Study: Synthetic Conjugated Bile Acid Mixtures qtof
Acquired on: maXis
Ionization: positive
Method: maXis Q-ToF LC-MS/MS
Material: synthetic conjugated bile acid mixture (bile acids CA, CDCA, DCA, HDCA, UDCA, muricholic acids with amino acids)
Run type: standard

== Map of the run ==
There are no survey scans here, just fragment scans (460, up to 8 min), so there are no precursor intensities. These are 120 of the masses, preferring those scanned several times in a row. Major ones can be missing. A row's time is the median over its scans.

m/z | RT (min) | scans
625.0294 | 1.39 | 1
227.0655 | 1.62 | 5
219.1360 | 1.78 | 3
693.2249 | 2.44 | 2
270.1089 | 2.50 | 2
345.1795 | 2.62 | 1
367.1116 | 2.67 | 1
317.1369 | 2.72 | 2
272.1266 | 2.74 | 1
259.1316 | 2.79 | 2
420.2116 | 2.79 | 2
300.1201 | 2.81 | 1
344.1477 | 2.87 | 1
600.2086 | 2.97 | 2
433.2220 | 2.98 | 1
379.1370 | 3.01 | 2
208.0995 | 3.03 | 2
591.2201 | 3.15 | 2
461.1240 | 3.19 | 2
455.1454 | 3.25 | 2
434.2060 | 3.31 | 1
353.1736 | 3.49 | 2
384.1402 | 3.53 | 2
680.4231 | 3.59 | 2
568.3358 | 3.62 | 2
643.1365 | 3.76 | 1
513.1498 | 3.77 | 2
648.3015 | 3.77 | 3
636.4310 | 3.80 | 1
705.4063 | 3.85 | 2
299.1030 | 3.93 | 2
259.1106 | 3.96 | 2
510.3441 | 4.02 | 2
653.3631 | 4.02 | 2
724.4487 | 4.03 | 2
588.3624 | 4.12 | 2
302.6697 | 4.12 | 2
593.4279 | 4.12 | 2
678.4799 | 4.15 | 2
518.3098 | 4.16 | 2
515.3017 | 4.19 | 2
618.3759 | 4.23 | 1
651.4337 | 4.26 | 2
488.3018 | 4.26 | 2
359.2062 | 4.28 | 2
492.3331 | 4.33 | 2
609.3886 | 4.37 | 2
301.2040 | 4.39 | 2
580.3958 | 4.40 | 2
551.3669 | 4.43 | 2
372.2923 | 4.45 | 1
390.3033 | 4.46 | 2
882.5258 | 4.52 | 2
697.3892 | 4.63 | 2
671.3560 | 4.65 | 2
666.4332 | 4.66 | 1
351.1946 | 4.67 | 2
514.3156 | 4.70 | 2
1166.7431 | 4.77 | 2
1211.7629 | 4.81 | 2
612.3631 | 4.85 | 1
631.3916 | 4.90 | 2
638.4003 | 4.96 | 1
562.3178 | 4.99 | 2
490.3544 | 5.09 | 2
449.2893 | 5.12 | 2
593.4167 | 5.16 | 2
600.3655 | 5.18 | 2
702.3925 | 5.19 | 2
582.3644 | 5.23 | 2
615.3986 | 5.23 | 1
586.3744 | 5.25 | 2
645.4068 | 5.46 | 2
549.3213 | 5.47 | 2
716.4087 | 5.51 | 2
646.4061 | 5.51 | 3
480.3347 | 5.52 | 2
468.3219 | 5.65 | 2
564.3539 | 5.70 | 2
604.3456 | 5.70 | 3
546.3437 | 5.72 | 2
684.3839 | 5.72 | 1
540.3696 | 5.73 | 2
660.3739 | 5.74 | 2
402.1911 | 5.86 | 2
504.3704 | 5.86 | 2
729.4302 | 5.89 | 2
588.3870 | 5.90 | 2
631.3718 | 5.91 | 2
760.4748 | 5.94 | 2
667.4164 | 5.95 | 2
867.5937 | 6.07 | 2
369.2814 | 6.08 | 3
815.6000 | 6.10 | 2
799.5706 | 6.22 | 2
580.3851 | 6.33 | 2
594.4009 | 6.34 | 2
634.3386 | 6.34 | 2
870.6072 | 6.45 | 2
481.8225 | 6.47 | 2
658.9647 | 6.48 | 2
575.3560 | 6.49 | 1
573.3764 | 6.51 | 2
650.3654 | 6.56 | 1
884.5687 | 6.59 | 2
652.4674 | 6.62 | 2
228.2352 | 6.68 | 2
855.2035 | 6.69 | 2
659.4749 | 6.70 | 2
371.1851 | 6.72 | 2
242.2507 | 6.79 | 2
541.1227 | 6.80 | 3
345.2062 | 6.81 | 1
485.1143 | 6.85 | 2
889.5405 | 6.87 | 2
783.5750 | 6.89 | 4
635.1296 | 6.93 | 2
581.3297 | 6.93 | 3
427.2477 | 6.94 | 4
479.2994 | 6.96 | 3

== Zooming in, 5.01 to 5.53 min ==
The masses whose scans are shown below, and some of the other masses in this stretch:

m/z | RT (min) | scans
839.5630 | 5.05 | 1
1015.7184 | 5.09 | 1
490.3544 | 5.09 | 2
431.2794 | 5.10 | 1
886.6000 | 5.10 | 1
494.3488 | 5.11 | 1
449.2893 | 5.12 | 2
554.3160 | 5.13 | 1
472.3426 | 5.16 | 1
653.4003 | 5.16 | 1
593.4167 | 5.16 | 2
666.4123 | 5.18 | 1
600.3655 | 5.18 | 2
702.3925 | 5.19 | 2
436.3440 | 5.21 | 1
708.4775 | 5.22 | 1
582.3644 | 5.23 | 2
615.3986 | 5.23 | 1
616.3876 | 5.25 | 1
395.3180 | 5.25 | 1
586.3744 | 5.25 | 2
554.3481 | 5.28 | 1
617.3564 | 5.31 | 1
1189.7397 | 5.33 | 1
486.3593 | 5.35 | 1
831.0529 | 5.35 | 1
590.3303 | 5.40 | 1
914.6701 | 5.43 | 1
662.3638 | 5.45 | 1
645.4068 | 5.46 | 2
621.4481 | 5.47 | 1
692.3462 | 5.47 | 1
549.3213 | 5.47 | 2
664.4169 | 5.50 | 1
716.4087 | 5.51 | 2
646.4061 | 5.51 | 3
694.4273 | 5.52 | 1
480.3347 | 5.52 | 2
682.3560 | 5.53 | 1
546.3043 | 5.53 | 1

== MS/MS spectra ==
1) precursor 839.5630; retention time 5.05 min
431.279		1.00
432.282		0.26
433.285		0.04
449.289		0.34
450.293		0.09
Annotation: The ion is C48H80NaO10+. Estimated probability 1.00. Class: Steroids and steroid derivatives.

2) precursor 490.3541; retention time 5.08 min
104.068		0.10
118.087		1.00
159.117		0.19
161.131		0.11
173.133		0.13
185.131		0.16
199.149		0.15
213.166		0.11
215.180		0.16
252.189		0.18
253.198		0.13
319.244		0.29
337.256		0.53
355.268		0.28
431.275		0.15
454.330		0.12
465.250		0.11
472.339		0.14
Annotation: The ion is C29H48NO5+. Estimated probability 1.00. Class: Steroids and steroid derivatives.
Annotated peaks:
118.087: C5H12NO2+
159.117: C12H15+
173.133: C13H17+
185.131: C14H17+
199.149: C15H19+
213.166: C16H21+
215.180: C16H23+
253.198: C19H25+
355.268: C24H35O2+
454.330: C29H44NO3+

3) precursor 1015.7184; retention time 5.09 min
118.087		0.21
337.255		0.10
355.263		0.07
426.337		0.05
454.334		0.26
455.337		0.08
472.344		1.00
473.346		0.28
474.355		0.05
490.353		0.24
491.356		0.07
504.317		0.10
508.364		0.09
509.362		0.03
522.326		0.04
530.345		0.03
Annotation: The ion is C58H99N2O12+. Estimated probability 0.96. Class: Steroids and steroid derivatives.
Annotated peaks:
118.087: C5H12NO2+
337.255: C24H33O+
426.337: C28H44NO2+
454.334: C29H44NO3+
472.344: C29H46NO4+
Chance of each structure for C29H49NO6 [2M+H]+:
0.11 Val-gMCA, CC(C)C(NC(=O)CCC(C)C1CCC2C3C(O)C(O)C4CC(O)CCC4(C)C3CCC12C)C(=O)O (in silico)
0.89 none of these

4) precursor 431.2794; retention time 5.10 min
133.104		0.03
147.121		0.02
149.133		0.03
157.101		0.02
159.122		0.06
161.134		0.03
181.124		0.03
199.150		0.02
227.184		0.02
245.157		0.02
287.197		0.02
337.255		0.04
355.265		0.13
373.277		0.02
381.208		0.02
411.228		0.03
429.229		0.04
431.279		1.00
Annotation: Ion formula probably C24H40NaO5+. Estimated probability 0.56.
Annotated peaks:
149.133: C11H17+
161.134: C12H17+
181.124: C11H17O2+
199.150: C15H19+
245.157: C16H21O2+
287.197: C17H28NaO2+
431.279: precursor

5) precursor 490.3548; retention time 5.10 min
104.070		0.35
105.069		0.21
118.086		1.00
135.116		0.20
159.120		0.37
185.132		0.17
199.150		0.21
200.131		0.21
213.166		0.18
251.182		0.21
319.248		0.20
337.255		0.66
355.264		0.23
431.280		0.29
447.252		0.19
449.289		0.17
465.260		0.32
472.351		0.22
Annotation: The ion is C29H48NO5+. Estimated probability 0.98. Class: Steroids and steroid derivatives.
Annotated peaks:
104.070: C4H10NO2+
105.069: C8H9+
118.086: C5H12NO2+
135.116: C10H15+
185.132: C14H17+
199.150: C15H19+
200.131: C10H18NO3+
213.166: C16H21+
251.182: C19H23+
319.248: C17H35O5+
355.264: C24H35O2+
431.280: C26H39O5+

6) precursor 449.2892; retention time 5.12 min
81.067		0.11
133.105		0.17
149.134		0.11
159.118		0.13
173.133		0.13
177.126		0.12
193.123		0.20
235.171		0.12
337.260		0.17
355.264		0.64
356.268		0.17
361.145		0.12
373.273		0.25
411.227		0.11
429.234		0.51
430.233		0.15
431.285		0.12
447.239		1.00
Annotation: Ion formula probably C24H42NaO6+. This ion alone may not settle the call.

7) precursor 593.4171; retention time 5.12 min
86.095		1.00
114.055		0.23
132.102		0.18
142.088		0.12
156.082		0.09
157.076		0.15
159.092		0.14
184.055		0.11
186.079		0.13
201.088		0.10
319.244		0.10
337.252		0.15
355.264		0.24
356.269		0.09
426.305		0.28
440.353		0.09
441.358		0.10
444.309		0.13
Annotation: Likely formula C33H56N2O7 ([M+H]+, ion C33H57N2O7+). Estimated probability 0.92. Class: Steroids and steroid derivatives. This scan alone may not settle the call.
Annotated peaks:
114.055: C5H8NO2+
132.102: C6H14NO2+
142.088: C7H12NO2+
156.082: C11H10N+
157.076: C10H9N2+
159.092: C10H11N2+
186.079: C8H12NO4+
201.088: C8H13N2O4+
319.244: C24H31+
337.252: C19H33N2O3+
440.353: C29H46NO2+
441.358: C26H49O5+

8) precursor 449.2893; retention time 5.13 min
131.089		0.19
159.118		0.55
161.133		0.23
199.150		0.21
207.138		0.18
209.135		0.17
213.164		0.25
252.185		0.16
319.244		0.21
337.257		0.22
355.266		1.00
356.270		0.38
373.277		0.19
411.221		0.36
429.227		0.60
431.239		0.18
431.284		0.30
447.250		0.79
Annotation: Ion formula probably C24H42NaO6+. This ion alone may not settle the call. Estimated probability 0.55.
Annotated peaks:
159.118: C12H15+
161.133: C12H17+
199.150: C15H19+
209.135: C16H17+
337.257: C17H37O6+

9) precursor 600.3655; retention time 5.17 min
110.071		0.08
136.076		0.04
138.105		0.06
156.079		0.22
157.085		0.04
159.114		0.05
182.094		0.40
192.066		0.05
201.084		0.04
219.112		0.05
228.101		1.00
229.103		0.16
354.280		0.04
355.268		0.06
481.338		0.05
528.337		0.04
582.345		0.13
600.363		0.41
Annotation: Candidate ion formulas, none certain: C33H50N3O7+ 0.20. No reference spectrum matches.

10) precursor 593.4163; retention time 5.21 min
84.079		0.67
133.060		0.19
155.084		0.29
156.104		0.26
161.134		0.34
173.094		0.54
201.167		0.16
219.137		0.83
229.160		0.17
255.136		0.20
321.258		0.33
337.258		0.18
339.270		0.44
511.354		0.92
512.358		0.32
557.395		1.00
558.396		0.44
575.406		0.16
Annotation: Likely formula C33H56N2O7 ([M+H]+, ion C33H57N2O7+). Estimated probability 0.94. Class: Steroids and steroid derivatives.
Annotated peaks:
133.060: C4H9N2O3+
156.104: C8H14NO2+
161.134: C12H17+
173.094: C7H13N2O3+
229.160: C16H21O+
255.136: C12H19N2O4+
337.258: C17H37O6+
339.270: C24H35O+
511.354: C31H47N2O4+
557.395: C33H53N2O5+
575.406: C33H55N2O6+

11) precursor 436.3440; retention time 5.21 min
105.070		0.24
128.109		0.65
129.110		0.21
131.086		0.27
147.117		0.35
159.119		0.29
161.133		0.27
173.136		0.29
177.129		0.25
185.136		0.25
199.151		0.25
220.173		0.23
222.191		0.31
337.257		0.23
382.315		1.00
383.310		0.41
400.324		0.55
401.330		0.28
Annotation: Likely formula C26H45NO4 ([M+H]+, ion C26H46NO4+). Estimated probability 0.92. Class: Steroids and steroid derivatives.
Annotated peaks:
105.070: C8H9+
128.109: C7H14NO+
131.086: C10H11+
147.117: C11H15+
159.119: C12H15+
161.133: C12H17+
177.129: C12H17O+
185.136: C14H17+
199.151: C15H19+
220.173: C14H22NO+
337.257: C24H33O+
382.315: C26H40NO+
400.324: C26H42NO2+
Chance of each structure for C26H45NO4 [M+H]+:
0.19 CC(CCC(=O)N(C)C)C1CCC2C3C(O)C(O)C4CC(O)CCC4(C)C3CCC12C (in silico)
0.07 CCNC(=O)CCC(C)C1CCC2C3C(O)C(O)C4CC(O)CCC4(C)C3CCC12C
0.04 CC(CCC(=O)OCCN)C1CCC2C3CC(O)C4CC(O)CCC4(C)C3CCC12C
0.70 none of these

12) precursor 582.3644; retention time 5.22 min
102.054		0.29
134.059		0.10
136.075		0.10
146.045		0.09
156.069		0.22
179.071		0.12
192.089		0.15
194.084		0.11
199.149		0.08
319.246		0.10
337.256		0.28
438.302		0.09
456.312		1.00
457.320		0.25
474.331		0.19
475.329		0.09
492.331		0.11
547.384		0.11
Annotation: Fragments with one fitting formula: 102.054 C4H8NO2+. No confident formula. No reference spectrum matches.

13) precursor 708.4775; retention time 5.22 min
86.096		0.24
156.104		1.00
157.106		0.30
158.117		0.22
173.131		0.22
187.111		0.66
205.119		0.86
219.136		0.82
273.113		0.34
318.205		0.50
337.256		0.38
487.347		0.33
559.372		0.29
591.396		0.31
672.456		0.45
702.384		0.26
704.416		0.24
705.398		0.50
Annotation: Losses from the precursor: 2 H2O to 672.456. Fragments with one fitting formula: 86.096 C5H12N+. No confident formula. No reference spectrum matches.

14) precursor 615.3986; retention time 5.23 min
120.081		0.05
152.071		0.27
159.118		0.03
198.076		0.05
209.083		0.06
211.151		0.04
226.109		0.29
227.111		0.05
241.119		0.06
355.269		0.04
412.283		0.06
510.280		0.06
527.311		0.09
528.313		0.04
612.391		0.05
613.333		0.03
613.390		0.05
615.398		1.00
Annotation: Comes out with scan 7, and together they fit one molecule, C33H56N2O7, as [M+H]+ there and [M+Na]+ here. So this ion is probably C33H56N2NaO7+.
Annotated peaks:
120.081: C8H10N+
152.071: C8H10NO2+
159.118: C12H15+
209.083: C11H13O4+
211.151: C16H19+
226.109: C11H16NO4+
355.269: C24H35O2+
527.311: C28H44N2NaO6+
615.398: precursor

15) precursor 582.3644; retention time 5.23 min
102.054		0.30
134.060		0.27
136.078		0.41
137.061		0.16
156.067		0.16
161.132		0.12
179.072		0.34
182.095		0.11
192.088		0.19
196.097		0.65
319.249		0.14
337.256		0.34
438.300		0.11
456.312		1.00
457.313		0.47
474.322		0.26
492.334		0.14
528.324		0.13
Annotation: Fragments with one fitting formula: 102.054 C4H8NO2+. No confident formula. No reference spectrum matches.

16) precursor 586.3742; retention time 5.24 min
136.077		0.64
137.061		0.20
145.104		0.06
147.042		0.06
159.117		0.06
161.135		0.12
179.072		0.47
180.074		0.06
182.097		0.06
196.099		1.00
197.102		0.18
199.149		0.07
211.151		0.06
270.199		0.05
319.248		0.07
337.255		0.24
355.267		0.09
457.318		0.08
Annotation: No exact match. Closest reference: Tyr-aMCA, CC(CCC(=O)NC(Cc1ccc(O)cc1)C(=O)O)C1CCC2C3C(O)C(O)C4CC(O)CCC4(C)C3CCC12C ([M+H]+ 572.3582), shifted by +14.0157 (+CH2). Ion C34H52NO7+, neutral C34H51NO7. The scaffold is a hypothesis.
Annotated peaks:
136.077: C8H10NO+
137.061: C8H9O2+
145.104: C11H13+
159.117: C12H15+
161.135: C12H17+
179.072: C10H11O3+
196.099: C10H14NO3+
199.149: C15H19+
211.151: C16H19+
319.248: C17H35O5+
337.255: C24H33O+
355.267: C24H35O2+

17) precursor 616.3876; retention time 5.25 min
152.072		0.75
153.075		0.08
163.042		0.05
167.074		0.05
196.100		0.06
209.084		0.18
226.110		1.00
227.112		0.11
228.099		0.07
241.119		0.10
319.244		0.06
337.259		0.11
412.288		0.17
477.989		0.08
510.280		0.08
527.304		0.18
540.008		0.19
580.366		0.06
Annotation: No confident formula. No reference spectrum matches. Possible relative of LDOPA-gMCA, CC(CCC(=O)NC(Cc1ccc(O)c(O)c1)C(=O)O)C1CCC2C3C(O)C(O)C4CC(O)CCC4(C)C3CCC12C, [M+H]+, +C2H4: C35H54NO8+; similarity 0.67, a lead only.

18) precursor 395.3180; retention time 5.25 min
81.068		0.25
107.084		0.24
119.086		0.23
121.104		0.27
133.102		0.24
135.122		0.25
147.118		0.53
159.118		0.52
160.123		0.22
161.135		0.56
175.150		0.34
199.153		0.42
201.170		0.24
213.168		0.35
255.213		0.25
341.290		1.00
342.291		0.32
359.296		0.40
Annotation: The ion is C24H43O4+.

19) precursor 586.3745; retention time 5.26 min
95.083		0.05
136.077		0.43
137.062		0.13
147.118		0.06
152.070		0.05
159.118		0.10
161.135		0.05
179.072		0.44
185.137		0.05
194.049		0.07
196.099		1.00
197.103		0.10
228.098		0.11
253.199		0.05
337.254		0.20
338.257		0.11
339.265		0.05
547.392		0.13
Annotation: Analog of Tyr-aMCA (CC(CCC(=O)NC(Cc1ccc(O)cc1)C(=O)O)C1CCC2C3C(O)C(O)C4CC(O)CCC4(C)C3CCC12C); mass difference +14.0157, +CH2. So [M+H]+ of C34H51NO7. Treat the relationship as a lead only.
Annotated peaks:
136.077: C8H10NO+
137.062: C8H9O2+
147.118: C11H15+
159.118: C12H15+
161.135: C12H17+
179.072: C10H11O3+
196.099: C10H14NO3+
253.199: C19H25+
337.254: C24H33O+
338.257: C16H36NO6+

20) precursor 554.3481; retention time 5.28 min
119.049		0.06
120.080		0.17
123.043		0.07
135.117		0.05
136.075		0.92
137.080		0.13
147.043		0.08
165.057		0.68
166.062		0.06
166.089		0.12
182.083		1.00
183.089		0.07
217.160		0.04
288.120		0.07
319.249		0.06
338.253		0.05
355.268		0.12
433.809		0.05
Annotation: The ion is C33H48NO6+. Estimated probability 1.00. Class: Steroids and steroid derivatives.
Annotated peaks:
119.049: C8H7O+
123.043: C7H7O2+
135.117: C10H15+
136.075: C8H10NO+
165.057: C9H9O3+
182.083: C9H12NO3+
217.160: C15H21O+
319.249: C17H35O5+
355.268: C24H35O2+

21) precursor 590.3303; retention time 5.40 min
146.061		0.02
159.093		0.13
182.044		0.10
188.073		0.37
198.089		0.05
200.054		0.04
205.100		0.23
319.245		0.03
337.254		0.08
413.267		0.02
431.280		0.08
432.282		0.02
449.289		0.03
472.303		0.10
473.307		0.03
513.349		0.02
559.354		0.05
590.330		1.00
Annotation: Candidate ion formulas, none certain: C25H53NO12P+ 0.23. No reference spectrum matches.

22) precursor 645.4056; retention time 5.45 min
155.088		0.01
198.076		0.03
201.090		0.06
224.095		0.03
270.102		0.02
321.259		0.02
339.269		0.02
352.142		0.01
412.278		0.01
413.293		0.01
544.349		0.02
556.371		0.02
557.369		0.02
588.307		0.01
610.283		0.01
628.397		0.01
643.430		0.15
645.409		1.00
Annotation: No confident formula. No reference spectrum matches.

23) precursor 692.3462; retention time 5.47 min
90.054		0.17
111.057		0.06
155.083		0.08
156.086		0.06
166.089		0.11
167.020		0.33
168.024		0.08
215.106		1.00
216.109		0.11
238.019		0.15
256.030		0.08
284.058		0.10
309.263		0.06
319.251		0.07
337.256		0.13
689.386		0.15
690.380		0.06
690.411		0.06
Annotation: Fragments with one fitting formula: 111.057 C5H7N2O+, 90.054 C3H8NO2+. No confident formula. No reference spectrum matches.

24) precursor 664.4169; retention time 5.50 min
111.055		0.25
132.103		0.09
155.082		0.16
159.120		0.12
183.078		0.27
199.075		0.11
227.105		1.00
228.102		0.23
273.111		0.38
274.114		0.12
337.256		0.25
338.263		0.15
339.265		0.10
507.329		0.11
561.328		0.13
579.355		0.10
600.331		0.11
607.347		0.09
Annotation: No confident formula. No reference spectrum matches.

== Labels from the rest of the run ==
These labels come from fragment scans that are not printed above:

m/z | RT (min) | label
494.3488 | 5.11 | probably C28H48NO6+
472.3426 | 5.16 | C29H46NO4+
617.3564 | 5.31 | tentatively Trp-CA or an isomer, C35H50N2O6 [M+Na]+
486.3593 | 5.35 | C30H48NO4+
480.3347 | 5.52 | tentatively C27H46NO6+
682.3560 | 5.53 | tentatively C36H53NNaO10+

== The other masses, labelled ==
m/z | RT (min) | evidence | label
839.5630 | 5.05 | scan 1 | C48H80NaO10+
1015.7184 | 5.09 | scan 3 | C58H99N2O12+
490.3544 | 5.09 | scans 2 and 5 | C29H48NO5+
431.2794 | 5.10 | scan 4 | tentatively C24H40NaO5+
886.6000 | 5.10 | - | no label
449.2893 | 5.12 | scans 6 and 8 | tentatively C24H42NaO6+
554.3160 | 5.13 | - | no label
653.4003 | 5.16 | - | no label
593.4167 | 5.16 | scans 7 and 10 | probably C33H56N2O7 [M+H]+
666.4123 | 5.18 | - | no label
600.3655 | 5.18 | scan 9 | no label
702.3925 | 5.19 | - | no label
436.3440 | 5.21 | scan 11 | probably C26H45NO4 [M+H]+
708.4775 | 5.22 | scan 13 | no label
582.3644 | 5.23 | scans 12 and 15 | no label
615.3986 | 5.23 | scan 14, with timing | probably [M+Na]+ of the molecule that gives 593.4167 (C33H56N2O7)
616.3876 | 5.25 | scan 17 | no label
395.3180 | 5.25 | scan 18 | probably C24H43O4+
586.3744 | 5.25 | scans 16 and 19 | probably C34H51NO7 [M+H]+
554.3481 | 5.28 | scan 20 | C33H48NO6+
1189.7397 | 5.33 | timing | probably [2M+H]+ of the molecule that gives 617.3564 (tentatively Trp-CA or an isomer)
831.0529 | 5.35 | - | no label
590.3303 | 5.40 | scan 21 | no label
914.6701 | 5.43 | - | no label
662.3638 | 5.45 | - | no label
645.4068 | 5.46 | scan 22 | no label
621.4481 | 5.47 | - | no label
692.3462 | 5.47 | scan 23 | no label
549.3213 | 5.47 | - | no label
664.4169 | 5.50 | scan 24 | no label
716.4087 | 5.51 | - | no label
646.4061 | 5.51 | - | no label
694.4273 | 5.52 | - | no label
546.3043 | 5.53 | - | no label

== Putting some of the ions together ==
- At 5.16 min, 2 masses probably come from one molecule, C33H56N2O7: 593.4167 [M+H]+ and 615.3986 [M+Na]+.
- At 5.31 min, 2 masses probably come from one molecule, tentatively Trp-CA or an isomer (C35H50N2O6): 617.3564 [M+Na]+ and 1189.7397 [2M+H]+.